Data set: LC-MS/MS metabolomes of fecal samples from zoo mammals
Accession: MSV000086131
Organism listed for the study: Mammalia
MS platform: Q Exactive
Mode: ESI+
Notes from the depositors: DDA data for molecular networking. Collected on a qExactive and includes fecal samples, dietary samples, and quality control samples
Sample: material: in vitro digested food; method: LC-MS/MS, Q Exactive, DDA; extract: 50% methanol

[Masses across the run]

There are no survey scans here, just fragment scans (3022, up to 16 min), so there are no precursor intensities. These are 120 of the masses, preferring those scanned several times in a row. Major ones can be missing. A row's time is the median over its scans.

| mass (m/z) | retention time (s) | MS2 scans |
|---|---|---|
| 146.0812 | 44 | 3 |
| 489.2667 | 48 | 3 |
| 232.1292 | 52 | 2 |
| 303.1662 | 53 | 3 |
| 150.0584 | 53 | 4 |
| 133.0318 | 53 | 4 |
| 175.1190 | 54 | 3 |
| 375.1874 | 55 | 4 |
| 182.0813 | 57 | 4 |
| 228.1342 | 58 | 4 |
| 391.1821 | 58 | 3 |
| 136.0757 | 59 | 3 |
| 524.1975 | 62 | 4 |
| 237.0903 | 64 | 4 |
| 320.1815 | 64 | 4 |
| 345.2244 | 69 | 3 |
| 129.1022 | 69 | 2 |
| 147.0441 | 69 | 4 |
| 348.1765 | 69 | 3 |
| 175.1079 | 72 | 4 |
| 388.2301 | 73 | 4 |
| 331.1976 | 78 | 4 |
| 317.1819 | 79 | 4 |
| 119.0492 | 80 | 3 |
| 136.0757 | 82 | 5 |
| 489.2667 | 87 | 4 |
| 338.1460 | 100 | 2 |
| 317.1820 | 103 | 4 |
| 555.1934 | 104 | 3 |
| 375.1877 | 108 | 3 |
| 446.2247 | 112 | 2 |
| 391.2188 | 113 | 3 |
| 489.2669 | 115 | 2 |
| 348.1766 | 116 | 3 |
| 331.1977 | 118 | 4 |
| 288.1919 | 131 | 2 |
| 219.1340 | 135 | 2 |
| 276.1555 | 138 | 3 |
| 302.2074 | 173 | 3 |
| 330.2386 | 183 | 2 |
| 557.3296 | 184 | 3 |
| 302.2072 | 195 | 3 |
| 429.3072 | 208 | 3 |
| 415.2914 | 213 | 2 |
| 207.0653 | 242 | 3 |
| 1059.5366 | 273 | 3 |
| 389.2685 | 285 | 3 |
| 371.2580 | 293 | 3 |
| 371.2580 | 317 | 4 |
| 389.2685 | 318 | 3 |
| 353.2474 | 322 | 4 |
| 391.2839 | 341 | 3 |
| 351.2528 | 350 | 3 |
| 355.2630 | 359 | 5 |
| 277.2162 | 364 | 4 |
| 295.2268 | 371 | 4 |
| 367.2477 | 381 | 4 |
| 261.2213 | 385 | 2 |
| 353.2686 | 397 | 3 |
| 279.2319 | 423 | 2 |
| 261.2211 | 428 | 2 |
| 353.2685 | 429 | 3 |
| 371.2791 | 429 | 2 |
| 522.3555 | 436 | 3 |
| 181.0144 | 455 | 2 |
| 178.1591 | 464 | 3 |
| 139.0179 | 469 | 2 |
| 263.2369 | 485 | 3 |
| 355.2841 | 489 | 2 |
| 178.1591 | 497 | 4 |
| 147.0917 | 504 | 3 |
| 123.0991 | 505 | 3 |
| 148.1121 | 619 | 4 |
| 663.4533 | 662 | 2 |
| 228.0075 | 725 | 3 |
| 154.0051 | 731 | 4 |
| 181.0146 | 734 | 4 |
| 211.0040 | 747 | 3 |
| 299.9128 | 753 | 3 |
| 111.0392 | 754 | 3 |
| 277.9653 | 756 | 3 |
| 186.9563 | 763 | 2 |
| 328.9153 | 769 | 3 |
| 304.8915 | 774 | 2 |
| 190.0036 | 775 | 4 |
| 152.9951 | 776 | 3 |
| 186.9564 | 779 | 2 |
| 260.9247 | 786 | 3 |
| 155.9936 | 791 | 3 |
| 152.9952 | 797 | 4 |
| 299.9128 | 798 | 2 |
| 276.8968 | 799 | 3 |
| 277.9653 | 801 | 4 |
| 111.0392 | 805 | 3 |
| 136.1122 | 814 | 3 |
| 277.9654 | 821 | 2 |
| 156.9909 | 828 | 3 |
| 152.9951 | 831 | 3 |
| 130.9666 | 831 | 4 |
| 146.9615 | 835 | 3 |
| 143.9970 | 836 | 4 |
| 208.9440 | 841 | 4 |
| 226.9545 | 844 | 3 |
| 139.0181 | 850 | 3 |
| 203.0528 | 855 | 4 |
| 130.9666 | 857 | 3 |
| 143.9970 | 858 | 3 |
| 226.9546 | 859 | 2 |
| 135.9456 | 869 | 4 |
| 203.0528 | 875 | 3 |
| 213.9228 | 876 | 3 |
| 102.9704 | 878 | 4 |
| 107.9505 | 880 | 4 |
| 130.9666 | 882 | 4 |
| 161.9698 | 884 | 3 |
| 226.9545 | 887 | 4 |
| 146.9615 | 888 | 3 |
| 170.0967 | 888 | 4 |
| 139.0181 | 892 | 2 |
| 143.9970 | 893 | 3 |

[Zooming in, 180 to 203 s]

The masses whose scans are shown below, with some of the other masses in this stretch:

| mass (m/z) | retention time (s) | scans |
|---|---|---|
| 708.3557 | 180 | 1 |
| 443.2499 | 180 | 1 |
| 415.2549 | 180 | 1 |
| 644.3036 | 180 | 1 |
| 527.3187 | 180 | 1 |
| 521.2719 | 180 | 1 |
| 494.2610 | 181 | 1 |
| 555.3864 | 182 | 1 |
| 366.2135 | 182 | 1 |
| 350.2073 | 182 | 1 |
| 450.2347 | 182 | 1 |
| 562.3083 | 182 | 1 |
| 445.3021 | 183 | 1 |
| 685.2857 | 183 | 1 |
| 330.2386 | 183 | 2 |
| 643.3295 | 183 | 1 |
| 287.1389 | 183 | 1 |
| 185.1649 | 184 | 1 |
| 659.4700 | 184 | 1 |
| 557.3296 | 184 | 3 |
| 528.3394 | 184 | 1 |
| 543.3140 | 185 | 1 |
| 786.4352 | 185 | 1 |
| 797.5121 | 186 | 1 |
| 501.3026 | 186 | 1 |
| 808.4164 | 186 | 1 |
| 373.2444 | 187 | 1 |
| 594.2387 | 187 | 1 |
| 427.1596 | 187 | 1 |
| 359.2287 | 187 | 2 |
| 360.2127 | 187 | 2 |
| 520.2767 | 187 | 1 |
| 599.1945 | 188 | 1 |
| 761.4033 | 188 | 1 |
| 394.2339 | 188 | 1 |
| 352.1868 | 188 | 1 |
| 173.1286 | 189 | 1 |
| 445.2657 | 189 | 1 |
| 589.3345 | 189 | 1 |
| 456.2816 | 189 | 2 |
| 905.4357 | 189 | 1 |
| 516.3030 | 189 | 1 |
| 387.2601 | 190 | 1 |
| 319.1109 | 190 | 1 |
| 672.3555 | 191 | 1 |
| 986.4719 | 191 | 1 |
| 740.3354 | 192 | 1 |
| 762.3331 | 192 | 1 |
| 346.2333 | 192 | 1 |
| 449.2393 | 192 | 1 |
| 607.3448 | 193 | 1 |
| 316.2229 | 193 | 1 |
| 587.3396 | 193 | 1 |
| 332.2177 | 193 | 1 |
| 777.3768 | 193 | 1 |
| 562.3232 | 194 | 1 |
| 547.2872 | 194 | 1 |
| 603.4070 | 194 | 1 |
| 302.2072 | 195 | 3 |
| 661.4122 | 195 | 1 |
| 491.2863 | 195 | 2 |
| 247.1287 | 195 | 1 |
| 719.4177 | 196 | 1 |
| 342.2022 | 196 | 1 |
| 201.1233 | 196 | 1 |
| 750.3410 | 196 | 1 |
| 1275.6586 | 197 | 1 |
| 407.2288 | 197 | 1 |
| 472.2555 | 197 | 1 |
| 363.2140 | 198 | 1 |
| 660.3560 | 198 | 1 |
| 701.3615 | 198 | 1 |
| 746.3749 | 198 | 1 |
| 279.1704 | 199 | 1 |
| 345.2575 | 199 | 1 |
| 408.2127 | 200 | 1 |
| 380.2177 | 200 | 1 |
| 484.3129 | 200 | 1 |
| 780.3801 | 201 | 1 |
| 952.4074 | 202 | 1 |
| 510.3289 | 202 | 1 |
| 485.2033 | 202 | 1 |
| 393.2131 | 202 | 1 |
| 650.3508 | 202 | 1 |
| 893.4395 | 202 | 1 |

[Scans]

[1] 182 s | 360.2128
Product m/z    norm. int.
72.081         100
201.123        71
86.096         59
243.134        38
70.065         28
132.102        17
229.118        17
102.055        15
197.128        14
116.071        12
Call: C16H30N3O6+; most likely C16H29N3O6 as [M+H]+. No structure assigned. Confidence 0.97.
Peak assignments: m/z 243.134 C11H19N2O4+; m/z 229.118 C10H17N2O4+; m/z 201.123 C9H17N2O3+; m/z 197.128 C10H17N2O2+; m/z 132.102 C6H14NO2+; m/z 116.071 C5H10NO2+; m/z 102.055 C4H8NO2+; m/z 86.096 C5H12N+; m/z 72.081 C4H10N+; m/z 70.065 C4H8N+
Structure candidates for C16H29N3O6 [M+H]+, most likely first: 7% Val-Glu-Ile, CCC(C)C(NC(=O)C(CCC(=O)O)NC(=O)C(N)C(C)C)C(=O)O; 3% Glu-Val-Ile, CCC(C)C(NC(=O)C(NC(=O)C(N)CCC(=O)O)C(C)C)C(=O)O; 90% something else

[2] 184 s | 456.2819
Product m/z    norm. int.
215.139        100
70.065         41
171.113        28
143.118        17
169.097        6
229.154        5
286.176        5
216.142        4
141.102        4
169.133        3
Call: [M+H]+ of C21H37N5O6; a weak lead is CC(N)C(=O)NC(C)C(=O)N1CCCC1C(=O)NC(C(=O)NC(C(=O)O)C(C)C)C(C)C or something close to it. Confidence 0.51. Likely class: Polypeptides.
Peak assignments: m/z 286.176 C13H24N3O4+; m/z 229.154 C11H21N2O3+; m/z 215.139 C10H19N2O3+; m/z 171.113 C8H15N2O2+; m/z 169.097 C8H13N2O2+; m/z 143.118 C7H15N2O+; m/z 141.102 C7H13N2O+; m/z 70.065 C4H8N+

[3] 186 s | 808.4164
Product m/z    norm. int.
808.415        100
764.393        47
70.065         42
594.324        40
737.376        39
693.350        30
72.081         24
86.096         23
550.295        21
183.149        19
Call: Ion formula probably C34H59N9NaO12+. Confidence 0.60.
Peak assignments: m/z 808.415 precursor; m/z 183.149 C10H19N2O+; m/z 86.096 C5H12N+; m/z 72.081 C4H10N+; m/z 70.065 C4H8N+

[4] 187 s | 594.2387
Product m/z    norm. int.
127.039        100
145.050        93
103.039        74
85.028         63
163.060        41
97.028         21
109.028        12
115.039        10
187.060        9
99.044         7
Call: Composition C25H40NO15+; not identified further. Confidence 1.00. Likely class: Saccharolipids.
Peak assignments: m/z 187.060 C8H11O5+; m/z 163.060 C6H11O5+; m/z 145.050 C6H9O4+; m/z 127.039 C6H7O3+; m/z 115.039 C5H7O3+; m/z 109.028 C6H5O2+; m/z 103.039 C4H7O3+; m/z 99.044 C5H7O2+; m/z 97.028 C5H5O2+; m/z 85.028 C4H5O2+

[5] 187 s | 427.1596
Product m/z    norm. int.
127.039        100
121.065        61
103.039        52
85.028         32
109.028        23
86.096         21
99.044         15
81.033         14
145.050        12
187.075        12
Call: Fragments with one fitting formula: 145.050 C6H9O4+, 127.039 C6H7O3+, 121.065 C8H9O+, 109.028 C6H5O2+, 103.039 C4H7O3+, 99.044 C5H7O2+, 86.096 C5H12N+, 85.028 C4H5O2+, 81.033 C5H5O+. Commonly read as 86.096 (leucine or isoleucine immonium), though other structures fit. Formula: undetermined. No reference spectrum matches.

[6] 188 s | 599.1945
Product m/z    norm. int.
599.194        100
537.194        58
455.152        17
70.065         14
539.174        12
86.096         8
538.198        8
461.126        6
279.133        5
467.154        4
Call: Neutral losses: C2H4O2 to 539.174. Fragments with one fitting formula: 86.096 C5H12N+, 70.065 C4H8N+. Commonly read as 70.065 (proline immonium), though other structures fit. Formula: undetermined. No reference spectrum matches.

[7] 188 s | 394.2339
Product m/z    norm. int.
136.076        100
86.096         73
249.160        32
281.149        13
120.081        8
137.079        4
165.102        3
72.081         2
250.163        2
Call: [M+H]+ of C20H31N3O5; a weak lead is Ile-Tyr-Val, CCC(C)C(N)C(=O)NC(Cc1ccc(O)cc1)C(=O)NC(C(=O)O)C(C)C or something close to it. Confidence 0.52.
Peak assignments: m/z 281.149 C14H21N2O4+; m/z 249.160 C14H21N2O2+; m/z 136.076 C8H10NO+; m/z 120.081 C8H10N+; m/z 86.096 C5H12N+
Structure candidates for C20H31N3O5 [M+H]+, most likely first: 28% Ile-Tyr-Val, CCC(C)C(N)C(=O)NC(Cc1ccc(O)cc1)C(=O)NC(C(=O)O)C(C)C; 5% Tyr-Ile-Val, CCC(C)C(NC(=O)C(N)Cc1ccc(O)cc1)C(=O)NC(C(=O)O)C(C)C; 5% Leu-Tyr-Val, CC(C)CC(N)C(=O)NC(Cc1ccc(O)cc1)C(=O)NC(C(=O)O)C(C)C; 4% Tyr-Leu-Val, CC(C)CC(NC(=O)C(N)Cc1ccc(O)cc1)C(=O)NC(C(=O)O)C(C)C; 58% something else

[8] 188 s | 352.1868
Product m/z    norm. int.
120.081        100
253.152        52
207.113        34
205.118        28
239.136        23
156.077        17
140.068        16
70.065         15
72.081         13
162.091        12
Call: Likely Phe-Ser-Val, CC(C)C(NC(=O)C(CO)NC(=O)C(N)Cc1ccccc1)C(=O)O or a close isomer (C17H25N3O5, [M+H]+). Confidence 0.72.
Peak assignments: m/z 207.113 C11H15N2O2+; m/z 205.118 C8H17N2O4+; m/z 162.091 C10H12NO+; m/z 156.077 C6H10N3O2+; m/z 120.081 C8H10N+; m/z 72.081 C4H10N+; m/z 70.065 C4H8N+

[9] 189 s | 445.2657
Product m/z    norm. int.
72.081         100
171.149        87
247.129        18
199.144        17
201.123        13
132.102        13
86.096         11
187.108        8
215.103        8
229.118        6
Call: C20H37N4O7+; most likely C20H36N4O7 as [M+H]+. No structure assigned. Confidence 0.98.
Peak assignments: m/z 247.129 C10H19N2O5+; m/z 229.118 C10H17N2O4+; m/z 215.103 C9H15N2O4+; m/z 201.123 C9H17N2O3+; m/z 199.144 C10H19N2O2+; m/z 187.108 C8H15N2O3+; m/z 171.149 C9H19N2O+; m/z 132.102 C6H14NO2+; m/z 86.096 C5H12N+; m/z 72.081 C4H10N+
Structure candidates for C20H36N4O7 [M+H]+, most likely first: 16% CC(C)CC(NC(=O)C(CC(=O)O)NC(=O)C(NC(=O)C(N)C(C)C)C(C)C)C(=O)O (in silico); 5% CCC(C)C(NC(=O)C(CC(=O)O)NC(=O)C(NC(=O)C(N)C(C)C)C(C)C)C(=O)O (in silico); 79% something else

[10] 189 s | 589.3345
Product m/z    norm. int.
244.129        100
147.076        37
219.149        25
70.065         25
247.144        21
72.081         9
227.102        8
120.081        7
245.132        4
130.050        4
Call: Fragments with one fitting formula: 147.076 C5H11N2O3+, 120.081 C8H10N+, 72.081 C4H10N+, 70.065 C4H8N+. Commonly read as 70.065 (proline immonium), though other structures fit. Ranked ion formulas (unconfirmed): C29H45N6O7+, score 0.28. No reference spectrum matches.

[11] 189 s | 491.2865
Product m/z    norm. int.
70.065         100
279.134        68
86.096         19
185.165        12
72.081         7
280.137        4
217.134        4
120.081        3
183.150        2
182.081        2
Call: C25H39N4O6+; most likely C25H38N4O6 as [M+H]+. No structure assigned. Confidence 0.99.
Peak assignments: m/z 279.134 C14H19N2O4+; m/z 185.165 C10H21N2O+; m/z 86.096 C5H12N+; m/z 72.081 C4H10N+; m/z 70.065 C4H8N+
Structure candidates for C25H38N4O6 [M+H]+, most likely first: 8% CCC(C)C(N)C(=O)NC(C(=O)N1CCCC1C(=O)NC(Cc1ccc(O)cc1)C(=O)O)C(C)C (in silico); 3% CCC(C)C(NC(=O)C(N)C(C)C)C(=O)N1CCCC1C(=O)NC(Cc1ccc(O)cc1)C(=O)O (in silico); 89% something else

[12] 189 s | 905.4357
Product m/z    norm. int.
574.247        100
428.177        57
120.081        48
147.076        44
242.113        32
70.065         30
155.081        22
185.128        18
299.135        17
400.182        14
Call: Fragments with one fitting formula: 155.081 C7H11N2O2+, 147.076 C5H11N2O3+, 120.081 C8H10N+, 70.065 C4H8N+. Commonly read as 120.081 (phenylalanine immonium), 70.065 (proline immonium), though other structures fit. Formula: undetermined. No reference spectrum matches.

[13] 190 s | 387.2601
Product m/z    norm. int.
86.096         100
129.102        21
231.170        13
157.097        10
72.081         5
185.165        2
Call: C18H35N4O5+; most likely C18H34N4O5 as [M+H]+. No structure assigned. Confidence 0.99.
Peak assignments: m/z 231.170 C11H23N2O3+; m/z 157.097 C7H13N2O2+; m/z 129.102 C6H13N2O+; m/z 86.096 C5H12N+; m/z 72.081 C4H10N+

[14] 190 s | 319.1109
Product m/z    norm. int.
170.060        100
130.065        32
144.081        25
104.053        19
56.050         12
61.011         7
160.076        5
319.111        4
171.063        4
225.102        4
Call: Ion formula probably C16H19N2O3S+. Confidence 0.68.
Peak assignments: m/z 319.111 precursor; m/z 170.060 C11H8NO+; m/z 160.076 C10H10NO+; m/z 144.081 C10H10N+; m/z 130.065 C9H8N+; m/z 104.053 C4H10NS+; m/z 61.011 C2H5S+; m/z 56.050 C3H6N+
Structure candidates for C16H20N2O4S [M+H-H2O]+, most likely first: 18% CSCCC(NC(=O)C(O)Cc1c[nH]c2ccccc12)C(=O)O (in silico); 82% something else

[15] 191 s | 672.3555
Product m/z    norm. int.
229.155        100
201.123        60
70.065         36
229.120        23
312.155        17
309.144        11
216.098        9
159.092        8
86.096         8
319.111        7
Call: Fragments with one fitting formula: 159.092 C10H11N2+, 86.096 C5H12N+, 70.065 C4H8N+. Commonly read as 70.065 (proline immonium), though other structures fit. Formula: undetermined. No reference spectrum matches.

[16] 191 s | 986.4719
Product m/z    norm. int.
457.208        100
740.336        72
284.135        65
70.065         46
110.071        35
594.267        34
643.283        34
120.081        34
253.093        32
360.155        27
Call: Fragments with one fitting formula: 120.081 C8H10N+, 110.071 C5H8N3+, 70.065 C4H8N+. Commonly read as 120.081 (phenylalanine immonium), 110.071 (histidine immonium), 70.065 (proline immonium), though other structures fit. Formula: undetermined. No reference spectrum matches.

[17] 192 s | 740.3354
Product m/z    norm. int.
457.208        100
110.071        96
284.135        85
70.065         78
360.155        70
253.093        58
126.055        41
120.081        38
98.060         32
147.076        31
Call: Fragments with one fitting formula: 147.076 C5H11N2O3+, 126.055 C6H8NO2+, 120.081 C8H10N+, 110.071 C5H8N3+, 98.060 C5H8NO+, 70.065 C4H8N+. Commonly read as 120.081 (phenylalanine immonium), 110.071 (histidine immonium), 70.065 (proline immonium), though other structures fit. Ranked ion formulas (unconfirmed): C33H50N5O14+, score 0.11. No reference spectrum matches.

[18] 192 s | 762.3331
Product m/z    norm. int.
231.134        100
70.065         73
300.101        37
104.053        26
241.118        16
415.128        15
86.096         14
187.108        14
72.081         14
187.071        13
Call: Fragments with one fitting formula: 86.096 C5H12N+, 72.081 C4H10N+, 70.065 C4H8N+. Commonly read as 70.065 (proline immonium), though other structures fit. Formula: undetermined. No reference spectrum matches.

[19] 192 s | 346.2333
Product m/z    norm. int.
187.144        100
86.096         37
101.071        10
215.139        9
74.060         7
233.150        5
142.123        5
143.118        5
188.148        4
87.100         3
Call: C16H32N3O5+; most likely C16H31N3O5 as [M+H]+. No structure assigned. Confidence 0.98. Likely class: Polypeptides.
Peak assignments: m/z 233.150 C10H21N2O4+; m/z 215.139 C10H19N2O3+; m/z 187.144 C9H19N2O2+; m/z 143.118 C7H15N2O+; m/z 142.123 C8H16NO+; m/z 101.071 C4H9N2O+; m/z 86.096 C5H12N+; m/z 74.060 C3H8NO+
Structure candidates for C16H31N3O5 [M+H]+, most likely first: 13% Thr-Ile-Ile, CCC(C)C(NC(=O)C(NC(=O)C(N)C(C)O)C(C)CC)C(=O)O; 7% Thr-Ile-Leu, CCC(C)C(NC(=O)C(N)C(C)O)C(=O)NC(CC(C)C)C(=O)O; 5% Thr-Leu-Ile, CCC(C)C(NC(=O)C(CC(C)C)NC(=O)C(N)C(C)O)C(=O)O; 75% something else

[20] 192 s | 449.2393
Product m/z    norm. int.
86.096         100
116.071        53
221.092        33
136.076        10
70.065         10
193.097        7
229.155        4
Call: C22H33N4O6+; most likely C22H32N4O6 as [M+H]+. No structure assigned. Confidence 0.93.
Peak assignments: m/z 229.155 C11H21N2O3+; m/z 221.092 C11H13N2O3+; m/z 193.097 C10H13N2O2+; m/z 136.076 C8H10NO+; m/z 116.071 C5H10NO2+; m/z 86.096 C5H12N+; m/z 70.065 C4H8N+

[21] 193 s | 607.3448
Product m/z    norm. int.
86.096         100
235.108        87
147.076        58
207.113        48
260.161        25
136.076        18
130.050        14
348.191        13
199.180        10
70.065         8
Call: Ion formula probably C29H47N6O8+. Confidence 0.70.
Peak assignments: m/z 348.191 C18H26N3O4+; m/z 260.161 C11H22N3O4+; m/z 235.108 C12H15N2O3+; m/z 207.113 C11H15N2O2+; m/z 199.180 C11H23N2O+; m/z 147.076 C5H11N2O3+; m/z 136.076 C8H10NO+; m/z 130.050 C5H8NO3+; m/z 86.096 C5H12N+; m/z 70.065 C4H8N+

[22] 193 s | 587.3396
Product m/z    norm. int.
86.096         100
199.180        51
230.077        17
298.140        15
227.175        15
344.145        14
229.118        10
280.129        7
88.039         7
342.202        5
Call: C26H47N6O9+; most likely C26H46N6O9 as [M+H]+. No structure assigned. Confidence 0.92.
Peak assignments: m/z 344.145 C14H22N3O7+; m/z 342.202 C16H28N3O5+; m/z 298.140 C13H20N3O5+; m/z 280.129 C13H18N3O4+; m/z 230.077 C8H12N3O5+; m/z 229.118 C10H17N2O4+; m/z 227.175 C12H23N2O2+; m/z 199.180 C11H23N2O+; m/z 88.039 C3H6NO2+; m/z 86.096 C5H12N+

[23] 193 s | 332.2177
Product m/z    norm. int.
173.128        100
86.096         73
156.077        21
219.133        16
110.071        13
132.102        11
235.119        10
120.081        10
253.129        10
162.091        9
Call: C15H30N3O5+; most likely C15H29N3O5 as [M+H]+. No structure assigned. Confidence 0.94.
Peak assignments: m/z 219.133 C9H19N2O4+; m/z 173.128 C8H17N2O2+; m/z 162.091 C10H12NO+; m/z 156.077 C6H10N3O2+; m/z 132.102 C6H14NO2+; m/z 120.081 C8H10N+; m/z 110.071 C5H8N3+; m/z 86.096 C5H12N+
Structure candidates for C15H29N3O5 [M+H]+, most likely first: 16% Ser-Ile-Ile, CCC(C)C(NC(=O)C(NC(=O)C(N)CO)C(C)CC)C(=O)O; 10% Ser-Ile-Leu, CCC(C)C(NC(=O)C(N)CO)C(=O)NC(CC(C)C)C(=O)O; 4% Ser-Leu-Leu, CC(C)CC(NC(=O)C(CC(C)C)NC(=O)C(N)CO)C(=O)O; 4% Ser-Leu-Ile, CCC(C)C(NC(=O)C(CC(C)C)NC(=O)C(N)CO)C(=O)O; 66% something else

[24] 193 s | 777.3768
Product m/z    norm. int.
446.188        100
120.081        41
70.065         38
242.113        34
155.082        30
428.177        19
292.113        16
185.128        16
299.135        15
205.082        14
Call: Fragments with one fitting formula: 155.082 C7H11N2O2+, 120.081 C8H10N+, 70.065 C4H8N+. Commonly read as 120.081 (phenylalanine immonium), 70.065 (proline immonium), though other structures fit. Formula: undetermined. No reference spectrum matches.

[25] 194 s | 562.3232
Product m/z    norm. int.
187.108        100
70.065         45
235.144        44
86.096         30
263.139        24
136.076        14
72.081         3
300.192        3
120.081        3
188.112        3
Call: Ion formula probably C28H44N5O7+. Confidence 0.75.
Peak assignments: m/z 263.139 C14H19N2O3+; m/z 235.144 C13H19N2O2+; m/z 187.108 C8H15N2O3+; m/z 136.076 C8H10NO+; m/z 86.096 C5H12N+; m/z 70.065 C4H8N+
Structure candidates for C28H43N5O7 [M+H]+, most likely first: 11% CCC(C)C(NC(=O)C(NC(=O)C(N)Cc1ccc(O)cc1)C(C)C)C(=O)N1CCCC1C(=O)NC(C)C(=O)O (in silico); 89% something else

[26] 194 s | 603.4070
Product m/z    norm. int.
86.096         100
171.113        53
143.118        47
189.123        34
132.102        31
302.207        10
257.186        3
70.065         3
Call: Composition C28H55N6O8+; not identified further. Confidence 0.98.
Peak assignments: m/z 302.207 C14H28N3O4+; m/z 189.123 C8H17N2O3+; m/z 171.113 C8H15N2O2+; m/z 143.118 C7H15N2O+; m/z 132.102 C6H14NO2+; m/z 86.096 C5H12N+

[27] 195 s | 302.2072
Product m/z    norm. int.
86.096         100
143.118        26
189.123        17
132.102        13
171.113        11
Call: C14H28N3O4+; most likely C14H27N3O4 as [M+H]+. No structure assigned. Confidence 0.98.
Peak assignments: m/z 189.123 C8H17N2O3+; m/z 171.113 C8H15N2O2+; m/z 143.118 C7H15N2O+; m/z 132.102 C6H14NO2+; m/z 86.096 C5H12N+
Structure candidates for C14H27N3O4 [M+H]+, most likely first: 17% Gly-Ile-Ile, CCC(C)C(NC(=O)C(NC(=O)CN)C(C)CC)C(=O)O; 5% Gly-Leu-Ile, CCC(C)C(NC(=O)C(CC(C)C)NC(=O)CN)C(=O)O; 4% Gly-Ile-Leu, CCC(C)C(NC(=O)CN)C(=O)NC(CC(C)C)C(=O)O; 74% something else

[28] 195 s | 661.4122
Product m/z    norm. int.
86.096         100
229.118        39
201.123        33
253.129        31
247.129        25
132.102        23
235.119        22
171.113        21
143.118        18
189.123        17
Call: Fragments with one fitting formula: 171.113 C8H15N2O2+, 143.118 C7H15N2O+, 132.102 C6H14NO2+, 86.096 C5H12N+. Commonly read as 86.096 (leucine or isoleucine immonium), though other structures fit. Ranked ion formulas (unconfirmed): C30H57N6O10+, score 0.38. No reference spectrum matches.

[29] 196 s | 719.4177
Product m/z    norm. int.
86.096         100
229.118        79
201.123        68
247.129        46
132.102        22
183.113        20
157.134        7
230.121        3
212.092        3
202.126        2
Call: Ion formula probably C32H59N6O12+. Another ion of the same compound would help confirm this. Confidence 0.70.
Peak assignments: m/z 247.129 C10H19N2O5+; m/z 229.118 C10H17N2O4+; m/z 201.123 C9H17N2O3+; m/z 183.113 C9H15N2O2+; m/z 157.134 C8H17N2O+; m/z 132.102 C6H14NO2+; m/z 86.096 C5H12N+

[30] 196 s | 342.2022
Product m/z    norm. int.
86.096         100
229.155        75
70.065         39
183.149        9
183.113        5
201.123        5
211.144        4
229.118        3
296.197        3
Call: C16H28N3O5+; most likely C16H27N3O5 as [M+H]+. No structure assigned. Confidence 0.84.
Peak assignments: m/z 229.155 C11H21N2O3+; m/z 201.123 C9H17N2O3+; m/z 183.149 C10H19N2O+; m/z 183.113 C9H15N2O2+; m/z 86.096 C5H12N+; m/z 70.065 C4H8N+

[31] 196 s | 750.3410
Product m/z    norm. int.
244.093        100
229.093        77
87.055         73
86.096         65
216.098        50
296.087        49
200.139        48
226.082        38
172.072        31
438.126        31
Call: Ion formula probably C32H48N9O12+. Confidence 0.53.
Peak assignments: m/z 438.126 C17H20N5O9+; m/z 296.087 C12H14N3O6+; m/z 244.093 C9H14N3O5+; m/z 229.093 C8H13N4O4+; m/z 226.082 C9H12N3O4+; m/z 216.098 C8H14N3O4+; m/z 200.139 C9H18N3O2+; m/z 172.072 C6H10N3O3+; m/z 87.055 C3H7N2O+; m/z 86.096 C5H12N+
Structure candidates for C32H47N9O12 [M+H]+, most likely first: 9% CC(C)CC(NC(=O)C(N)CC(N)=O)C(=O)NC(CCC(=O)O)C(=O)NC(CC(N)=O)C(=O)NC(CC(N)=O)C(=O)NC(Cc1ccccc1)C(=O)O (in silico); 5% CCC(C)C(NC(=O)C(CC(=O)O)NC(=O)C(N)CCC(N)=O)C(=O)NC(CC(N)=O)C(=O)NC(Cc1ccccc1)C(=O)NC(CC(N)=O)C(=O)O; 86% something else

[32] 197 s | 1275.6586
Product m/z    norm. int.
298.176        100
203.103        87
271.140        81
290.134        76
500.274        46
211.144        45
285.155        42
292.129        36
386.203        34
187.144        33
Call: Formula: undetermined. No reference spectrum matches.

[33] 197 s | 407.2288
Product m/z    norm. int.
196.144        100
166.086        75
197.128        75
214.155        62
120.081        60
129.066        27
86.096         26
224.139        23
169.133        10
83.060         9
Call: C20H31N4O5+; most likely C20H30N4O5 as [M+H]+. No structure assigned. Confidence 0.99.
Peak assignments: m/z 224.139 C11H18N3O2+; m/z 214.155 C10H20N3O2+; m/z 197.128 C10H17N2O2+; m/z 196.144 C10H18N3O+; m/z 169.133 C9H17N2O+; m/z 166.086 C9H12NO2+; m/z 129.066 C5H9N2O2+; m/z 120.081 C8H10N+; m/z 86.096 C5H12N+; m/z 83.060 C4H7N2+
Structure candidates for C20H30N4O5 [M+H]+, most likely first: 43% Gln-Leu-Phe, CC(C)CC(NC(=O)C(N)CCC(N)=O)C(=O)NC(Cc1ccccc1)C(=O)O; 12% Gln-Ile-Phe, CCC(C)C(NC(=O)C(N)CCC(N)=O)C(=O)NC(Cc1ccccc1)C(=O)O; 45% something else

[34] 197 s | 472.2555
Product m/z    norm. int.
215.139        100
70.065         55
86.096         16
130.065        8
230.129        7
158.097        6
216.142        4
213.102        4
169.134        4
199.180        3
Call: Composition C24H34N5O5+; not identified further. Confidence 1.00. Likely class: Polypeptides.
Peak assignments: m/z 230.129 C13H16N3O+; m/z 215.139 C10H19N2O3+; m/z 158.097 C11H12N+; m/z 130.065 C9H8N+; m/z 86.096 C5H12N+; m/z 70.065 C4H8N+

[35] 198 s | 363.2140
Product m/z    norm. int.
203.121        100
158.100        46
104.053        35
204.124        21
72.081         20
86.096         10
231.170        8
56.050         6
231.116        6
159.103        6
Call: Ion formula probably C16H32N3O4S+. What was isolated is the M+1 isotope of that ion. Confidence 0.51.

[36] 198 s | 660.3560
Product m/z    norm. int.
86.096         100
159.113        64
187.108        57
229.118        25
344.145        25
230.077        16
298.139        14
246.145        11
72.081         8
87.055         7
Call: Ion formula probably C28H50N7O11+. Confidence 0.60.
Peak assignments: m/z 344.145 C14H22N3O7+; m/z 298.139 C13H20N3O5+; m/z 246.145 C10H20N3O4+; m/z 230.077 C8H12N3O5+; m/z 229.118 C10H17N2O4+; m/z 187.108 C8H15N2O3+; m/z 159.113 C7H15N2O2+; m/z 87.055 C3H7N2O+; m/z 86.096 C5H12N+; m/z 72.081 C4H10N+
Structure candidates for C28H49N7O11 [M+H]+, most likely first: 4% CCC(C)C(N)C(=O)NC(CC(C)C)C(=O)NC(CC(=O)O)C(=O)NCC(=O)NCC(=O)NC(C(=O)NC(CO)C(=O)O)C(C)C; 4% CC(C)CC(N)C(=O)NC(CO)C(=O)NC(C(=O)NC(CC(=O)O)C(=O)NC(C(=O)NC(CCC(N)=O)C(=O)O)C(C)C)C(C)C (in silico); 3% CCC(C)C(N)C(=O)NC(CO)C(=O)NC(C(=O)NC(CC(N)=O)C(=O)NC(CC(=O)O)C(=O)NC(C(=O)O)C(C)C)C(C)CC (in silico); 89% something else

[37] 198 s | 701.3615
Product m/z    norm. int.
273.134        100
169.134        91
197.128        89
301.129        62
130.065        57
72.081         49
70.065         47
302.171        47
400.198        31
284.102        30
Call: C33H49N8O9+; most likely C33H48N8O9 as [M+H]+. No structure assigned. Confidence 0.98. Likely class: Polypeptides.
Peak assignments: m/z 400.198 C20H26N5O4+; m/z 302.171 C13H24N3O5+; m/z 284.102 C15H14N3O3+; m/z 273.134 C14H17N4O2+; m/z 197.128 C10H17N2O2+; m/z 169.134 C9H17N2O+; m/z 130.065 C9H8N+; m/z 72.081 C4H10N+; m/z 70.065 C4H8N+
Structure candidates for C33H48N8O9 [M+H]+, most likely first: 13% CC(C)C(NC(=O)C1CCCN1C(=O)C(NC(=O)C(Cc1c[nH]c2ccccc12)NC(=O)C(N)CC(N)=O)C(C)C)C(=O)NC(CO)C(=O)O (in silico); 87% something else

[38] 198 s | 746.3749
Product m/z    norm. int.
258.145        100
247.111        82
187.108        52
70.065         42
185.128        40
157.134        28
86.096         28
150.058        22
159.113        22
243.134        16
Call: Composition C32H56N7O11S+; not identified further. Confidence 0.92. Likely class: Carboxylic acids and derivatives.
Peak assignments: m/z 258.145 C11H20N3O4+; m/z 243.134 C11H19N2O4+; m/z 187.108 C8H15N2O3+; m/z 185.128 C9H17N2O2+; m/z 159.113 C7H15N2O2+; m/z 157.134 C8H17N2O+; m/z 150.058 C5H12NO2S+; m/z 86.096 C5H12N+; m/z 70.065 C4H8N+

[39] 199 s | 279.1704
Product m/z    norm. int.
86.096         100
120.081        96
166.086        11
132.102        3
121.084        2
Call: Composition C15H23N2O3+; not identified further. Confidence 1.00. Likely class: Carboxylic acids and derivatives. Possibly formed in the source.
Peak assignments: m/z 166.086 C9H12NO2+; m/z 120.081 C8H10N+; m/z 86.096 C5H12N+

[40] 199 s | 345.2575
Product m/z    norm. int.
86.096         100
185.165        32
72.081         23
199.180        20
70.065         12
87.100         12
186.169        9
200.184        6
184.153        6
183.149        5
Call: Ion formula probably C17H34N3O4+. What was isolated is the M+1 isotope of that ion. Confidence 0.55.

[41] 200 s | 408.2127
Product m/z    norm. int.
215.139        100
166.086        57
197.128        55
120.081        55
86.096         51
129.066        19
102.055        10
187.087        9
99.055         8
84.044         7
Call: [M+H]+ of C20H29N3O6; a weak lead is Glu-Ile-Phe, CCC(C)C(NC(=O)C(N)CCC(=O)O)C(=O)NC(Cc1ccccc1)C(=O)O or something close to it. Confidence 0.53. Likely class: Polypeptides.
Peak assignments: m/z 215.139 C10H19N2O3+; m/z 197.128 C10H17N2O2+; m/z 187.087 C11H11N2O+; m/z 166.086 C9H12NO2+; m/z 129.066 C5H9N2O2+; m/z 120.081 C8H10N+; m/z 102.055 C4H8NO2+; m/z 99.055 C4H7N2O+; m/z 86.096 C5H12N+; m/z 84.044 C4H6NO+

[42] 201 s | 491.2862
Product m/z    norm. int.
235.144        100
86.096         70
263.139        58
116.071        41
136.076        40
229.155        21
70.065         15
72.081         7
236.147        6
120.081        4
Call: Ion formula probably C25H39N4O6+. This spectrum alone may not be enough to confirm it. Confidence 0.68.
Peak assignments: m/z 263.139 C14H19N2O3+; m/z 235.144 C13H19N2O2+; m/z 229.155 C11H21N2O3+; m/z 136.076 C8H10NO+; m/z 120.081 C8H10N+; m/z 116.071 C5H10NO2+; m/z 86.096 C5H12N+; m/z 72.081 C4H10N+; m/z 70.065 C4H8N+
Structure candidates for C25H38N4O6 [M+H]+, most likely first: 24% tyrosyl-l-valyl-l-prolyl-l-leucine, CC(C)CC(NC(=O)C1CCCN1C(=O)C(NC(=O)C(N)Cc1ccc(O)cc1)C(C)C)C(=O)O; 3% CCC(C)C(NC(=O)C1CCCN1C(=O)C(NC(=O)C(N)Cc1ccc(O)cc1)C(C)C)C(=O)O (in silico); 73% something else

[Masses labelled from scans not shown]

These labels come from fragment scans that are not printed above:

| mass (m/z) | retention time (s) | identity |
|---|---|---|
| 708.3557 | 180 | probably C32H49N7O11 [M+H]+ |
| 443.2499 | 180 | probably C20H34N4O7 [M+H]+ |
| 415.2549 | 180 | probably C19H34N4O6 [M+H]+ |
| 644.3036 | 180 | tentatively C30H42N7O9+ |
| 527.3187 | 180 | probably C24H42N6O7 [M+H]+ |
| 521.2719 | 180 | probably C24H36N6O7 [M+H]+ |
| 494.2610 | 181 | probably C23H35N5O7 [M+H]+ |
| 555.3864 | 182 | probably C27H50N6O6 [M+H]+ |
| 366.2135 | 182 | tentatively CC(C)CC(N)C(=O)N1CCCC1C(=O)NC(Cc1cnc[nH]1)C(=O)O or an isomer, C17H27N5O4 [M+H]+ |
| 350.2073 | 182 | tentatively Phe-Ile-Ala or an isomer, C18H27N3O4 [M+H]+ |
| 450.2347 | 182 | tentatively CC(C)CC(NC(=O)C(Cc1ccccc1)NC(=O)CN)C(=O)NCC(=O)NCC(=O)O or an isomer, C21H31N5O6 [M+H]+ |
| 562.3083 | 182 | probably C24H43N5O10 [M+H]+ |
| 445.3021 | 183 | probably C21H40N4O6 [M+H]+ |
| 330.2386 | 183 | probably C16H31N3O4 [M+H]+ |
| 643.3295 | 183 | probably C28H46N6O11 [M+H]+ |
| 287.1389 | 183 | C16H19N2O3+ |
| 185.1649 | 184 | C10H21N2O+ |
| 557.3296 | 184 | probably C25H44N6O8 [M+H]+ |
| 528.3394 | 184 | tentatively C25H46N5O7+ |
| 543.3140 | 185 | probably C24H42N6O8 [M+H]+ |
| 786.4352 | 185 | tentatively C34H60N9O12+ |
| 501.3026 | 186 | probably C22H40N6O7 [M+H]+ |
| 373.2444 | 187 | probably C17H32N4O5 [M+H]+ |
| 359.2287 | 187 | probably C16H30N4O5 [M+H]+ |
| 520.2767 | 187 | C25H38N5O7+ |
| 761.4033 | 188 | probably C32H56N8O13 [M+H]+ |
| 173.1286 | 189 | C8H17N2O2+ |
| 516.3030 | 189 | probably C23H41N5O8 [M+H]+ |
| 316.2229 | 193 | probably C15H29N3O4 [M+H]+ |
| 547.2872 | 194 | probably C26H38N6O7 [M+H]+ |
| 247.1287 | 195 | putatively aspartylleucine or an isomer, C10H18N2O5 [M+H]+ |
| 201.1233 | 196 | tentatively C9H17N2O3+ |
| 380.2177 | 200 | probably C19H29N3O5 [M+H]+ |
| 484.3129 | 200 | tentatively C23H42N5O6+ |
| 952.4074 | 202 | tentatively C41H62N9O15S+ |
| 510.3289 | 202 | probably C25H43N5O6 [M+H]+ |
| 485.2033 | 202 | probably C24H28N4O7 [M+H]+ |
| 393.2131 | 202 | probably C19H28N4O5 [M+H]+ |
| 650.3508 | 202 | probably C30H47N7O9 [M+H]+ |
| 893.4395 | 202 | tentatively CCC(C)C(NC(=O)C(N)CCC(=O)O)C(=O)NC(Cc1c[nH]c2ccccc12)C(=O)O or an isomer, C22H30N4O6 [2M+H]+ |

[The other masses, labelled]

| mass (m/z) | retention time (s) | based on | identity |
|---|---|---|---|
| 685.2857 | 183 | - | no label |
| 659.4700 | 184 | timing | probably [2M+H]+ of the molecule that gives 330.2386 (C16H31N3O4) |
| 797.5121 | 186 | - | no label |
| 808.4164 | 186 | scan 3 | tentatively C34H59N9NaO12+ |
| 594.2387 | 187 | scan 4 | C25H40NO15+ |
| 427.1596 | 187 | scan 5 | no label |
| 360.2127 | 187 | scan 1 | probably C16H29N3O6 [M+H]+ |
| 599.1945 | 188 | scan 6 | no label |
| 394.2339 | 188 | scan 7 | tentatively Ile-Tyr-Val or an isomer, C20H31N3O5 [M+H]+ |
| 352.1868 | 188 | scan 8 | likely Phe-Ser-Val or an isomer, C17H25N3O5 [M+H]+ |
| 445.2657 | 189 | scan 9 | probably C20H36N4O7 [M+H]+ |
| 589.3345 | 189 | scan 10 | no label |
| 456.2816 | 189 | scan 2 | tentatively CC(N)C(=O)NC(C)C(=O)N1CCCC1C(=O)NC(C(=O)NC(C(=O)O)C(C)C)C(C)C or an isomer, C21H37N5O6 [M+H]+ |
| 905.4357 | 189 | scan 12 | no label |
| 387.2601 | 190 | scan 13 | probably C18H34N4O5 [M+H]+ |
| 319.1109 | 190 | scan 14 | tentatively C16H19N2O3S+ |
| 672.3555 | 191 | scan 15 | no label |
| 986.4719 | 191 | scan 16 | no label |
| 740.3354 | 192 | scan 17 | no label |
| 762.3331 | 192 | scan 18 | no label |
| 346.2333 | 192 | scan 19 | probably C16H31N3O5 [M+H]+ |
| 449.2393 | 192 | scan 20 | probably C22H32N4O6 [M+H]+ |
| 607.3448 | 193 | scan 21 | tentatively C29H47N6O8+ |
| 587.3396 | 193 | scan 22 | probably C26H46N6O9 [M+H]+ |
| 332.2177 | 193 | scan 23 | probably C15H29N3O5 [M+H]+ |
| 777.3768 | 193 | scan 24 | no label |
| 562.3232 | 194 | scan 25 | tentatively C28H44N5O7+ |
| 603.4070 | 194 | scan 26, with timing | probably [2M+H]+ of the molecule that gives 302.2072 (C14H27N3O4) |
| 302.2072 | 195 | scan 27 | probably C14H27N3O4 [M+H]+ |
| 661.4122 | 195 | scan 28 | no label |
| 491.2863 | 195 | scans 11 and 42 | probably C25H38N4O6 [M+H]+ |
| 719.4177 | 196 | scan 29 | tentatively C32H59N6O12+ |
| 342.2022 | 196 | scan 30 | probably C16H27N3O5 [M+H]+ |
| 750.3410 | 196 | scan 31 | tentatively C32H48N9O12+ |
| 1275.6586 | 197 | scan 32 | no label |
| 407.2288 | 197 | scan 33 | probably C20H30N4O5 [M+H]+ |
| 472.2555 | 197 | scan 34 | C24H34N5O5+ |
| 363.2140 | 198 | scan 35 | perhaps an isotope peak of C16H32N3O4S+ |
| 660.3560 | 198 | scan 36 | tentatively C28H50N7O11+ |
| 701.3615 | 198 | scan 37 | probably C33H48N8O9 [M+H]+ |
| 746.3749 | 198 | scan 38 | C32H56N7O11S+ |
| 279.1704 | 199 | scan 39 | C15H23N2O3+ |
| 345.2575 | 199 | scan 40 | perhaps an isotope peak of C17H34N3O4+ |
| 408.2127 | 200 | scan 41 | tentatively Glu-Ile-Phe or an isomer, C20H29N3O6 [M+H]+ |
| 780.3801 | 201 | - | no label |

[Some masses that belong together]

- At 183 s, 2 masses probably come from one molecule, C16H31N3O4: 330.2386 [M+H]+ and 659.4700 [2M+H]+.
- At 195 s, 2 masses probably come from one molecule, C14H27N3O4: 302.2072 [M+H]+ and 603.4070 [2M+H]+.